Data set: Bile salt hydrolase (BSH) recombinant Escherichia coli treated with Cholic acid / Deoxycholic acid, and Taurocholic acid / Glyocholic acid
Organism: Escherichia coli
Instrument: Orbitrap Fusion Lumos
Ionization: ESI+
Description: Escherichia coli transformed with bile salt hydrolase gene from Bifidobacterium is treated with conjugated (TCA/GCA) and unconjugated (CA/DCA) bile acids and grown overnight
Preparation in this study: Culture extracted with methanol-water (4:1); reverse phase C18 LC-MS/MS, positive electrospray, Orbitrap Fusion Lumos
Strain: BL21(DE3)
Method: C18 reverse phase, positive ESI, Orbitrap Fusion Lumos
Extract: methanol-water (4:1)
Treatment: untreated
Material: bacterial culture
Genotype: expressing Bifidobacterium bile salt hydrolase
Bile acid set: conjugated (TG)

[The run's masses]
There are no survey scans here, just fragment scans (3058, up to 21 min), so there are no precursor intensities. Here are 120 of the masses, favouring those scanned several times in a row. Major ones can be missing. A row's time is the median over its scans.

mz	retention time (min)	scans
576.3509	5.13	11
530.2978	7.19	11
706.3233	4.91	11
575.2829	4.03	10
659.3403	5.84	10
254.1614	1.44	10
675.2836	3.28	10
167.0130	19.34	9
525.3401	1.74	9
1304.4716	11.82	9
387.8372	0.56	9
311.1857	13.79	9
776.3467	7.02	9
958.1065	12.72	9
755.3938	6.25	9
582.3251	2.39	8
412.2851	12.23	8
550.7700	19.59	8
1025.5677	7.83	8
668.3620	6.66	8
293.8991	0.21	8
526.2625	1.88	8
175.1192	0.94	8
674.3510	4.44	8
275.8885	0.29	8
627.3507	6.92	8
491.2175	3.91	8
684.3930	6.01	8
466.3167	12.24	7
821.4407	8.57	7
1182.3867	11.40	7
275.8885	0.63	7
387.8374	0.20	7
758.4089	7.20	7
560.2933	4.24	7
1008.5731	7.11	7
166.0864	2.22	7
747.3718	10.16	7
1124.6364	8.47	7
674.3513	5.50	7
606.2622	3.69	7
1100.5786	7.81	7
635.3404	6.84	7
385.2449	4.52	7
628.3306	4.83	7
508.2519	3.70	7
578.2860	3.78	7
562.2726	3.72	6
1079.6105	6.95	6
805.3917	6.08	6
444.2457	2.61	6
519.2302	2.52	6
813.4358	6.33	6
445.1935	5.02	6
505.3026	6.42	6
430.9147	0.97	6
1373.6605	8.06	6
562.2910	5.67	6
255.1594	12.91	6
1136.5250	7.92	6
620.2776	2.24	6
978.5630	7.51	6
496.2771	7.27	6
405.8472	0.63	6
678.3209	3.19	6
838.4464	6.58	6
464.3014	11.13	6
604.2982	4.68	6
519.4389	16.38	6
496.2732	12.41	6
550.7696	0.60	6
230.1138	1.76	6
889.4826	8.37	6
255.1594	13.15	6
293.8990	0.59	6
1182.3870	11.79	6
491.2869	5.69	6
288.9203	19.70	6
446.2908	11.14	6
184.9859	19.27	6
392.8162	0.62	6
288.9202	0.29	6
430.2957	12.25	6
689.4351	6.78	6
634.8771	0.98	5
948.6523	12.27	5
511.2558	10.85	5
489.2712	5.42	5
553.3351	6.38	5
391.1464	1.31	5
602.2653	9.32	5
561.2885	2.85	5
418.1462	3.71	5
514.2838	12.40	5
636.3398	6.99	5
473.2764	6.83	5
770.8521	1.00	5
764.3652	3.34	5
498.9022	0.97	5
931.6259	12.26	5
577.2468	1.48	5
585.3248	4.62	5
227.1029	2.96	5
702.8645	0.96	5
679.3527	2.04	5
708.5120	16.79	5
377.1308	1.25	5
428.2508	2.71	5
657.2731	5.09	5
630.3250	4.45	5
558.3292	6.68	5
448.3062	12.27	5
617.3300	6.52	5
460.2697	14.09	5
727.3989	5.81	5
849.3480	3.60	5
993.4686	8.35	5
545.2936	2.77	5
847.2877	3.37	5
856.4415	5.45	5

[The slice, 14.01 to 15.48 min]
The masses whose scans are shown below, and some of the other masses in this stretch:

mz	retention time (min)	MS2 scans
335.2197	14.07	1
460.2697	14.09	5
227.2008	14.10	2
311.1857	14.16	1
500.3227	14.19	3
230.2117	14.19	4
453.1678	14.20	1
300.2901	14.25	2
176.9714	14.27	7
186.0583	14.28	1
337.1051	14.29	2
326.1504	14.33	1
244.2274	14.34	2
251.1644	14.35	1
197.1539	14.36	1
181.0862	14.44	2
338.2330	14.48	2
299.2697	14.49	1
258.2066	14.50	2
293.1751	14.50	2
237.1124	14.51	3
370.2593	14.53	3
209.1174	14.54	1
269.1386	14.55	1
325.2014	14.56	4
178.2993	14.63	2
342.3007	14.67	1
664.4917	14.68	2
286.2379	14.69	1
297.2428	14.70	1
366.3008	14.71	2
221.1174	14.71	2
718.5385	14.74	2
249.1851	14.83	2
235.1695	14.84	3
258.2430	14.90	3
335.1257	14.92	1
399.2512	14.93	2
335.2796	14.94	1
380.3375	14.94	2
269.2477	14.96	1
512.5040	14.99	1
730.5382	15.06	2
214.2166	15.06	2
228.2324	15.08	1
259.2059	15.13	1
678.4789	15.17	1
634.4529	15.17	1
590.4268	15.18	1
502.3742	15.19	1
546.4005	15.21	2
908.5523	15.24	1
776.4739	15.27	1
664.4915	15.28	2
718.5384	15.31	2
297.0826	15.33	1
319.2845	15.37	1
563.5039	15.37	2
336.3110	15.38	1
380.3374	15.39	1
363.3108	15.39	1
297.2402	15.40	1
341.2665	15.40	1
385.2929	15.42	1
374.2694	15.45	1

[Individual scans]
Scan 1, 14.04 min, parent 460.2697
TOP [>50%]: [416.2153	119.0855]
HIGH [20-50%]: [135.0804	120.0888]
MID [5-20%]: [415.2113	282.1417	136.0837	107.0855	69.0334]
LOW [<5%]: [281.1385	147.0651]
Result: Small ions: 135.0804 C9H11O+, 119.0855 C9H11+, 107.0855 C8H11+, 69.0334 C4H5O+.

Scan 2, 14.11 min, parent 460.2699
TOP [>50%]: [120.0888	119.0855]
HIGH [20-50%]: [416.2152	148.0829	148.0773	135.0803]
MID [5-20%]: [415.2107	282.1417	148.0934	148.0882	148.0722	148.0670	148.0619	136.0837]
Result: Small ions: 135.0803 C9H11O+, 119.0855 C9H11+.

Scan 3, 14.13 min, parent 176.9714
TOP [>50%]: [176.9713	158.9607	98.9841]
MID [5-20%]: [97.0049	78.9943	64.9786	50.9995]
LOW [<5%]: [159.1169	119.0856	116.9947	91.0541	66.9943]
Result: Tentatively Medronic acid, O=P(O)(O)CP(=O)(O)O (CH6O6P2, [M+H]+). (p = 0.64). Class: Organic phosphonic acids and derivatives.
Peak assignments: 176.9713 precursor; 158.9607 CH5O5P2+ loss of H2O; 97.0049 CH6O3P+ loss of HPO3
Possible structures for CH6O6P2 [M+H]+ (probability): Medronic acid, O=P(O)(O)CP(=O)(O)O: 0.64; something else: 0.36

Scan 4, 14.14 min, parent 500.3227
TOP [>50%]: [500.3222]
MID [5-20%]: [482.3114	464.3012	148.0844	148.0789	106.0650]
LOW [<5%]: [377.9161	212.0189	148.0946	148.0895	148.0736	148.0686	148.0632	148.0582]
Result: Losses from the precursor: H2O to 482.3114, 2 H2O to 464.3012. Small ions: 106.0650 C7H8N+.

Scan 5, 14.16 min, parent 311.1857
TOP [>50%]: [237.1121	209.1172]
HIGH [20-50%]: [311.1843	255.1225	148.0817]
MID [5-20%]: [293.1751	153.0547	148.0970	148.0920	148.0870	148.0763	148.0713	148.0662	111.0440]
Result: Likely formula C17H26O5 ([M+H]+, ion C17H27O5+). (p = 0.79).
Peak assignments: 311.1843 precursor; 293.1751 C17H25O4+ loss of H2O; 255.1225 C13H19O5+ loss of C4H8; 237.1121 C13H17O4+ loss of C4H10O; 209.1172 C12H17O3+; 153.0547 C8H9O3+; 111.0440 C6H7O2+

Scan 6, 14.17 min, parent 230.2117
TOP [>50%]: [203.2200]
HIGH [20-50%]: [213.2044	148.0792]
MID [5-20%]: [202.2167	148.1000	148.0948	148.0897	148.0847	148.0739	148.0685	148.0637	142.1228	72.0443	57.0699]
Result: Best ion formula, uncertain: C13H28NO2+. Much of the strong signal is not assigned to this ion.

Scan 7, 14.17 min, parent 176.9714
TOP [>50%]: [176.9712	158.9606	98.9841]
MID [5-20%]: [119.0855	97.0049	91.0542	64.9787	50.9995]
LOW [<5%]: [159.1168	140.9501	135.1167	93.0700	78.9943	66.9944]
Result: Tentatively Medronic acid, O=P(O)(O)CP(=O)(O)O (CH6O6P2, [M+H]+). (p = 0.64). Class: Organic phosphonic acids and derivatives.
Peak assignments: 176.9712 precursor; 158.9606 CH5O5P2+ loss of H2O; 97.0049 CH6O3P+ loss of HPO3
Possible structures for CH6O6P2 [M+H]+ (probability): Medronic acid, O=P(O)(O)CP(=O)(O)O: 0.64; something else: 0.36

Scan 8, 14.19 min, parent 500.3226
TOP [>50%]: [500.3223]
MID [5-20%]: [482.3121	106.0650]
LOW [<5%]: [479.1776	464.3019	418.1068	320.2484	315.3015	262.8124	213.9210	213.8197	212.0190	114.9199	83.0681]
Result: Ranked ion formulas (unconfirmed): C26H46NO8+ 0.84. If right, neutral C26H45NO8, [M+H]+. If C26H46NO8+: fragments: 482.3121 C26H44NO7+, 212.0190 C8H6NO6+, 106.0650 C7H8N+. Losses from the precursor: H2O to 482.3121.

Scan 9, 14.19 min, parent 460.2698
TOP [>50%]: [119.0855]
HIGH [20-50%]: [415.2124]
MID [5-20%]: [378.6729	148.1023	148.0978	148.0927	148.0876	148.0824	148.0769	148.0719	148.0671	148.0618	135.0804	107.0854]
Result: Losses from the precursor: C2H7N to 415.2124. Small ions: 135.0804 C9H11O+, 119.0855 C9H11+, 107.0854 C8H11+.

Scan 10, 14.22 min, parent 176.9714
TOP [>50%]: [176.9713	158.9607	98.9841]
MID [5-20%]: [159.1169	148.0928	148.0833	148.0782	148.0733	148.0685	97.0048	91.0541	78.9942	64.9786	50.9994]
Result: Tentatively Medronic acid, O=P(O)(O)CP(=O)(O)O (CH6O6P2, [M+H]+). The call may need more than this one scan. (p = 0.55).
Peak assignments: 176.9713 precursor; 158.9607 CH5O5P2+ loss of H2O; 97.0048 CH6O3P+ loss of HPO3
Possible structures for CH6O6P2 [M+H]+ (probability): Medronic acid, O=P(O)(O)CP(=O)(O)O: 0.55; something else: 0.45

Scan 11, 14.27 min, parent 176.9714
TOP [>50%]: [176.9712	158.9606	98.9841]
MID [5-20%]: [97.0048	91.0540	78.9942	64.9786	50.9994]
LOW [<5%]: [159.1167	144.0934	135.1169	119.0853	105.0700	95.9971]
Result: Tentatively Medronic acid, O=P(O)(O)CP(=O)(O)O (CH6O6P2, [M+H]+). (p = 0.63).
Peak assignments: 176.9712 precursor; 158.9606 CH5O5P2+ loss of H2O; 97.0048 CH6O3P+ loss of HPO3
Possible structures for CH6O6P2 [M+H]+ (probability): Medronic acid, O=P(O)(O)CP(=O)(O)O: 0.63; something else: 0.37

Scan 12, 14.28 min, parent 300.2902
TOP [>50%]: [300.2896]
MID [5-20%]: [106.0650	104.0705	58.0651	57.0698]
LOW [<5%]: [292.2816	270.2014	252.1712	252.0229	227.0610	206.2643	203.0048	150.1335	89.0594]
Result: Best ion formula, uncertain: C18H38NO2+.

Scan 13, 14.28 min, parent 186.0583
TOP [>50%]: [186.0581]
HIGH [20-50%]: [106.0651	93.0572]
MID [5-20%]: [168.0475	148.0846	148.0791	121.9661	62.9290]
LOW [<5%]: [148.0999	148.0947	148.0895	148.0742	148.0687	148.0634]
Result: Best ion formula, uncertain: C8H12NO2S+. The call may need more than this one scan. (p = 0.61).
Peak assignments: 186.0581 precursor; 168.0475 C8H10NOS+ loss of H2O; 106.0651 C7H8N+ loss of CH4O2S; 93.0572 C6H7N+•

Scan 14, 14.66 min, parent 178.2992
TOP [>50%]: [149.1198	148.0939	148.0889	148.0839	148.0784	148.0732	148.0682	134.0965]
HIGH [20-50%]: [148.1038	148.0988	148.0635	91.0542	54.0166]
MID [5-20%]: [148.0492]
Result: No annotation.

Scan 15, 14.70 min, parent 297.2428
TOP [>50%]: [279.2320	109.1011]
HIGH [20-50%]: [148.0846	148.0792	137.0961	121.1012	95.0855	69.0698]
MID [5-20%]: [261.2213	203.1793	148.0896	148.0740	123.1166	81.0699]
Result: Ion formula C18H33O3+; adduct and structure open. (p = 0.99).
Peak assignments: 279.2320 C18H31O2+ loss of H2O; 261.2213 C18H29O+ loss of 2 H2O; 203.1793 C15H23+; 137.0961 C9H13O+; 123.1166 C9H15+; 121.1012 C9H13+; 109.1011 C8H13+; 95.0855 C7H11+; 81.0699 C6H9+; 69.0698 C5H9+

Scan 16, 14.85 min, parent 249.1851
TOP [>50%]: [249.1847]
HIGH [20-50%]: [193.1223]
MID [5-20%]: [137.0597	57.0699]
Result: Ion formula C16H25O2+; adduct and structure open. (p = 1.00).
Peak assignments: 249.1847 precursor; 193.1223 C12H17O2+ loss of C4H8; 137.0597 C8H9O2+; 57.0699 C4H9+

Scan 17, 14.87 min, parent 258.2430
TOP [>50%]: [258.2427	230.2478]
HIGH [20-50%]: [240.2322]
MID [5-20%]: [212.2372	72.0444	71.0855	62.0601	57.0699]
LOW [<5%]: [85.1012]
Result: Likely formula C15H31NO2 ([M+H]+, ion C15H32NO2+). (p = 0.93).
Peak assignments: 258.2427 precursor; 240.2322 C15H30NO+ loss of H2O; 230.2478 C14H32NO+ loss of CO; 212.2372 C14H30N+ loss of CH2O2; 72.0444 C3H6NO+; 71.0855 C5H11+; 62.0601 C2H8NO+; 57.0699 C4H9+
Possible structures for C15H31NO2 [M+H]+ (probability): CCCCCCCCCCCCN(C=O)CCO (in silico): 0.20; something else: 0.80

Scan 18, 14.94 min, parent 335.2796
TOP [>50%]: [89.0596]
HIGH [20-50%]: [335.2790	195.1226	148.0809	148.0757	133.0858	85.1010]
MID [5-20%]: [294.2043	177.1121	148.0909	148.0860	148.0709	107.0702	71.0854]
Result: Ion formula C18H39O5+; adduct and structure open. Possibly formed in the source. (p = 0.99).
Peak assignments: 335.2790 precursor; 195.1226 C8H19O5+; 107.0702 C4H11O3+; 85.1010 C6H13+; 71.0854 C5H11+

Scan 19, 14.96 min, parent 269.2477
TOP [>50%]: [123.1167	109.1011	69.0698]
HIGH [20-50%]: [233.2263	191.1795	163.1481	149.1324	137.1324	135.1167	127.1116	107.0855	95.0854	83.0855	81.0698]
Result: Likely formula C17H32O2 ([M+H]+, ion C17H33O2+). (p = 0.84).
Peak assignments: 233.2263 C17H29+ loss of 2 H2O; 191.1795 C14H23+; 137.1324 C10H17+; 135.1167 C10H15+; 127.1116 C8H15O+; 123.1167 C9H15+; 109.1011 C8H13+; 107.0855 C8H11+; 95.0854 C7H11+; 83.0855 C6H11+; 81.0698 C6H9+; 69.0698 C5H9+
Possible structures for C17H32O2 [M+H]+ (probability): CC(O)CC1C(C)(O)CCC2C(C)(C)CCCC21C: 0.16; something else: 0.84

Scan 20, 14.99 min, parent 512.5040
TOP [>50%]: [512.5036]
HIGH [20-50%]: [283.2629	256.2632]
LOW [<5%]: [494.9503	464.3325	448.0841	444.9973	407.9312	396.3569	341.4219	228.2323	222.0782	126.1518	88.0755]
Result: Ion formula C32H66NO3+; adduct and structure open. This scan alone may not settle the call. (p = 0.91).
Peak assignments: 512.5036 precursor; 283.2629 C18H35O2+; 256.2632 C16H34NO+; 228.2323 C14H30NO+; 88.0755 C4H10NO+

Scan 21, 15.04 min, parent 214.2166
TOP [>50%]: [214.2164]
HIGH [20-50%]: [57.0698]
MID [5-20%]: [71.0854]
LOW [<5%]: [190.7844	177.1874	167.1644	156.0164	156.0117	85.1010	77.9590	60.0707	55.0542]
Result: Ion formula C13H28NO+; adduct and structure open. (p = 1.00).
Peak assignments: 214.2164 precursor; 85.1010 C6H13+; 71.0854 C5H11+; 57.0698 C4H9+; 55.0542 C4H7+

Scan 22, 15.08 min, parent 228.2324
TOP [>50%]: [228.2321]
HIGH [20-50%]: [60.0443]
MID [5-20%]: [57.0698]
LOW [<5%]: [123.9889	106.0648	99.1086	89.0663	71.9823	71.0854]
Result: Likely formula C14H29NO ([M+H]+, ion C14H30NO+). (p = 0.91).
Peak assignments: 228.2321 precursor; 71.0854 C5H11+; 60.0443 C2H6NO+; 57.0698 C4H9+
Possible structures for C14H29NO [M+H]+ (probability): N-dodecylacetamide, CCCCCCCCCCCCNC(C)=O: 0.48; something else: 0.52

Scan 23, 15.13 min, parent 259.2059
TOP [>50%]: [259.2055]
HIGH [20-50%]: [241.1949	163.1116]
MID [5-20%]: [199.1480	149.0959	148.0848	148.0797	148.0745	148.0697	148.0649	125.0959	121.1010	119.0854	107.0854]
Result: Ion formula C18H27O+; adduct and structure open. (p = 1.00).
Peak assignments: 259.2055 precursor; 241.1949 C18H25+ loss of H2O; 199.1480 C15H19+ loss of C3H8O; 163.1116 C11H15O+ loss of C7H12; 149.0959 C10H13O+; 125.0959 C8H13O+; 121.1010 C9H13+; 119.0854 C9H11+; 107.0854 C8H11+

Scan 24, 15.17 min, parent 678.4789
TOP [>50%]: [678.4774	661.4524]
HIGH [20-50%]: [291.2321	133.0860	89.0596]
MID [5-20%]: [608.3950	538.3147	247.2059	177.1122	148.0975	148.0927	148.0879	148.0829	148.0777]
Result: Likely formula C35H64O11 ([M+NH4]+, ion C35H68NO11+). (p = 0.90).
Peak assignments: 678.4774 precursor; 661.4524 C35H65O11+ loss of NH3; 291.2321 C19H31O2+; 247.2059 C17H27O+; 177.1122 C8H17O4+; 133.0860 C6H13O3+; 89.0596 C4H9O2+
Possible structures for C35H64O11 [M+NH4]+ (probability): CCCCCCCCCc1ccc(OCCOCCOCCOCCOCCOCCOCCOCCOCCOCCO)cc1: 0.44; CCCCCCCCCc1ccccc1OCCOCCOCCOCCOCCOCCOCCOCCOCCOCCO: 0.14; CCCCCCC(C)(C)c1ccc(OCCOCCOCCOCCOCCOCCOCCOCCOCCOCCO)cc1: 0.04; CCC(C)CCC(CC)c1ccc(OCCOCCOCCOCCOCCOCCOCCOCCOCCOCCO)cc1: 0.03; something else: 0.35

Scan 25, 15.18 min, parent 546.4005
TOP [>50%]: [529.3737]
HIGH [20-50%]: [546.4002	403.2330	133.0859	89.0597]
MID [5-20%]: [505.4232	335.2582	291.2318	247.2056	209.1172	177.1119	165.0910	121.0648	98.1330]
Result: Likely formula C29H52O8 ([M+NH4]+, ion C29H56NO8+). (p = 0.96).
Peak assignments: 546.4002 precursor; 529.3737 C29H53O8+ loss of NH3; 403.2330 C20H35O8+; 291.2318 C19H31O2+; 247.2056 C17H27O+; 209.1172 C12H17O3+; 165.0910 C10H13O2+; 121.0648 C8H9O+
Possible structures for C29H52O8 [M+NH4]+ (probability): CCCCCCC(C)(C)c1ccc(OCCOCCOCCOCCOCCOCCOCCO)cc1: 0.31; CCCCCCCCCc1ccc(OCCOCCOCCOCCOCCOCCOCCO)cc1: 0.15; CCC(C)CCC(CC)c1ccc(OCCOCCOCCOCCOCCOCCOCCO)cc1: 0.05; CC(C)CCCCCCc1ccc(OCCOCCOCCOCCOCCOCCOCCO)cc1: 0.04; something else: 0.45

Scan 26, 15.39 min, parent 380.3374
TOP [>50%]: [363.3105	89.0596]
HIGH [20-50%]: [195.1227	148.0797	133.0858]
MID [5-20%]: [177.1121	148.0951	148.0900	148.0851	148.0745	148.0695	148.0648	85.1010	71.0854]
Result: Likely 3,6,9,12-Tetraoxatetracosan-1-ol, CCCCCCCCCCCCOCCOCCOCCOCCO or a close isomer (C20H42O5, [M+NH4]+). (p = 0.82).
Peak assignments: 363.3105 C20H43O5+ loss of NH3; 195.1227 C8H19O5+; 85.1010 C6H13+; 71.0854 C5H11+

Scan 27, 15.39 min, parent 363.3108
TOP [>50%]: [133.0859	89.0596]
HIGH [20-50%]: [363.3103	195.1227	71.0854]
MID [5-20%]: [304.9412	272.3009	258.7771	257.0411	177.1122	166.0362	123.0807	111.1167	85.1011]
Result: Elutes with scan 26, and the two masses fit one molecule, C20H42O5, as [M+NH4]+ there and [M+H]+ here. The ion is then C20H43O5+.
Peak assignments: 363.3103 precursor; 195.1227 C8H19O5+; 123.0807 C8H11O+; 111.1167 C8H15+; 85.1011 C6H13+; 71.0854 C5H11+

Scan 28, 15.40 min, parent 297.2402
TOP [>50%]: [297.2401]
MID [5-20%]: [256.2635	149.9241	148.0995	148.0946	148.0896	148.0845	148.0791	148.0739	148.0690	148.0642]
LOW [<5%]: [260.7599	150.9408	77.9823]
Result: Not annotated.

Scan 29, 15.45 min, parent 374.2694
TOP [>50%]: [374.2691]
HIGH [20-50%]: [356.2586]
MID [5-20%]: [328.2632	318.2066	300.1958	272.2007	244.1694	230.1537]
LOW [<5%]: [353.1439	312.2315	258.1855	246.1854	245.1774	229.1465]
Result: Likely formula C23H35NO3 ([M+H]+, ion C23H36NO3+). (p = 0.86).
Peak assignments: 374.2691 precursor; 356.2586 C23H34NO2+ loss of H2O; 328.2632 C22H34NO+ loss of CH2O2; 318.2066 C19H28NO3+ loss of C4H8; 312.2315 C21H30NO+ loss of C2H6O2; 300.1958 C19H26NO2+ loss of C4H10O; 272.2007 C18H26NO+; 258.1855 C17H24NO+; 246.1854 C16H24NO+; 244.1694 C16H22NO+; 230.1537 C15H20NO+; 229.1465 C15H19NO+•

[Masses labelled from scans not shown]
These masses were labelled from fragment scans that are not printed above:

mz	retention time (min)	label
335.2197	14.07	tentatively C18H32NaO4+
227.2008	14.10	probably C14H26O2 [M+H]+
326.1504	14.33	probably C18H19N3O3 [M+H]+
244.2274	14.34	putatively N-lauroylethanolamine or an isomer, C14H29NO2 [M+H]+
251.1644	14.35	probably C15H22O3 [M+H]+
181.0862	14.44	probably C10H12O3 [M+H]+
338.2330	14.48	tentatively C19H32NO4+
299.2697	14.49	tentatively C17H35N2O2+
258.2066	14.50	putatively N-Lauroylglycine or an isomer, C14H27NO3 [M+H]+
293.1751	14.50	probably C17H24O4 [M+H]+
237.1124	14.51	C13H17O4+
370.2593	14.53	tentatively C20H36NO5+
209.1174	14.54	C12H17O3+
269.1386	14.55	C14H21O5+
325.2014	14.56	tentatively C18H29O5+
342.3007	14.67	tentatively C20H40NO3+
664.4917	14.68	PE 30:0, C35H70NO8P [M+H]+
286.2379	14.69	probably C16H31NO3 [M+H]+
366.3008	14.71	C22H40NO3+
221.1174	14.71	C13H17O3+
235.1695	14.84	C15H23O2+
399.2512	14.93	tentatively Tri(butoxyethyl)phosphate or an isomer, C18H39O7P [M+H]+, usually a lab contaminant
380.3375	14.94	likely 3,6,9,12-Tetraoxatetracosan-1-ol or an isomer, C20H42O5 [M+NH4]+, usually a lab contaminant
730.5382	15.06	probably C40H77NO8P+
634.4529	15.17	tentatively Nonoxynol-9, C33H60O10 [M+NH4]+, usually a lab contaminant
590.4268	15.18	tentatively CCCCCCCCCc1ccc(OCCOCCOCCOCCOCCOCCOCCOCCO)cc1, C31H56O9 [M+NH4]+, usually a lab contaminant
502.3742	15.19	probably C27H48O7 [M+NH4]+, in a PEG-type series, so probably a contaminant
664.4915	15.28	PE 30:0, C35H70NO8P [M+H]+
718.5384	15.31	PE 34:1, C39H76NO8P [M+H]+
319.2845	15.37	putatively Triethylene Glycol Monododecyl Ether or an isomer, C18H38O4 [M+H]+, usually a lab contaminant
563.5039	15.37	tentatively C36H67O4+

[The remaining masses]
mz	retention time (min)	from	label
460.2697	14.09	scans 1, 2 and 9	unknown
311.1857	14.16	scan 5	probably C17H26O5 [M+H]+
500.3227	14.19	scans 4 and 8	unknown
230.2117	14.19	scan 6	tentatively C13H28NO2+ (the spectrum may be mixed)
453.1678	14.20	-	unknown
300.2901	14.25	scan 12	tentatively C18H38NO2+
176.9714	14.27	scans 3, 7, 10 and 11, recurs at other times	tentatively Medronic acid, CH6O6P2 [M+H]+ (perhaps background, or a peak's tail)
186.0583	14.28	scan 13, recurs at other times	tentatively C8H12NO2S+ (perhaps background, or a peak's tail)
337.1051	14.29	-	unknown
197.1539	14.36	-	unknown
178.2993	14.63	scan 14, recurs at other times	unknown (perhaps background, or a peak's tail)
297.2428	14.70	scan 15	C18H33O3+
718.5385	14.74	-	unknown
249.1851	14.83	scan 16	C16H25O2+
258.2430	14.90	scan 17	probably C15H31NO2 [M+H]+
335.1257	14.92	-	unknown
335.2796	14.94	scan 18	C18H39O5+
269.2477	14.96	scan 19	probably C17H32O2 [M+H]+
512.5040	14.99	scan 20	probably C32H66NO3+
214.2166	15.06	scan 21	C13H28NO+
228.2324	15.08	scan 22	probably C14H29NO [M+H]+
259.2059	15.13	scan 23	C18H27O+
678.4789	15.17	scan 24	probably C35H64O11 [M+NH4]+, in a PEG-type series, so probably a contaminant
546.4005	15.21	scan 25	probably C29H52O8 [M+NH4]+, in a PEG-type series, so probably a contaminant
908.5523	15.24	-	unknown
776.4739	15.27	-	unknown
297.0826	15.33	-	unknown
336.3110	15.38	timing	probably [M+NH4]+ of the molecule that gives 319.2845 (putatively Triethylene Glycol Monododecyl Ether or an isomer), usually a lab contaminant
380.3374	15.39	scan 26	likely 3,6,9,12-Tetraoxatetracosan-1-ol or an isomer, C20H42O5 [M+NH4]+, usually a lab contaminant
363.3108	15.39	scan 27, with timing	probably [M+H]+ of the molecule that gives 380.3374 (likely 3,6,9,12-Tetraoxatetracosan-1-ol or an isomer), usually a lab contaminant
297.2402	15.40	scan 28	unknown
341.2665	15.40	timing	probably [M+Na]+ of the molecule that gives 319.2845 (putatively Triethylene Glycol Monododecyl Ether or an isomer), usually a lab contaminant
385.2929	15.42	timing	probably [M+Na]+ of the molecule that gives 380.3374 (likely 3,6,9,12-Tetraoxatetracosan-1-ol or an isomer), usually a lab contaminant
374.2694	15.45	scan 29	probably C23H35NO3 [M+H]+

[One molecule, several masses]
- At 15.37 min, 3 masses probably come from one molecule, putatively Triethylene Glycol Monododecyl Ether or an isomer (C18H38O4), usually a lab contaminant: 319.2845 [M+H]+, 341.2665 [M+Na]+ and 336.3110 [M+NH4]+.
- At 15.39 min, 3 masses probably come from one molecule, likely 3,6,9,12-Tetraoxatetracosan-1-ol or an isomer (C20H42O5), usually a lab contaminant: 380.3374 [M+NH4]+, 363.3108 [M+H]+ and 385.2929 [M+Na]+.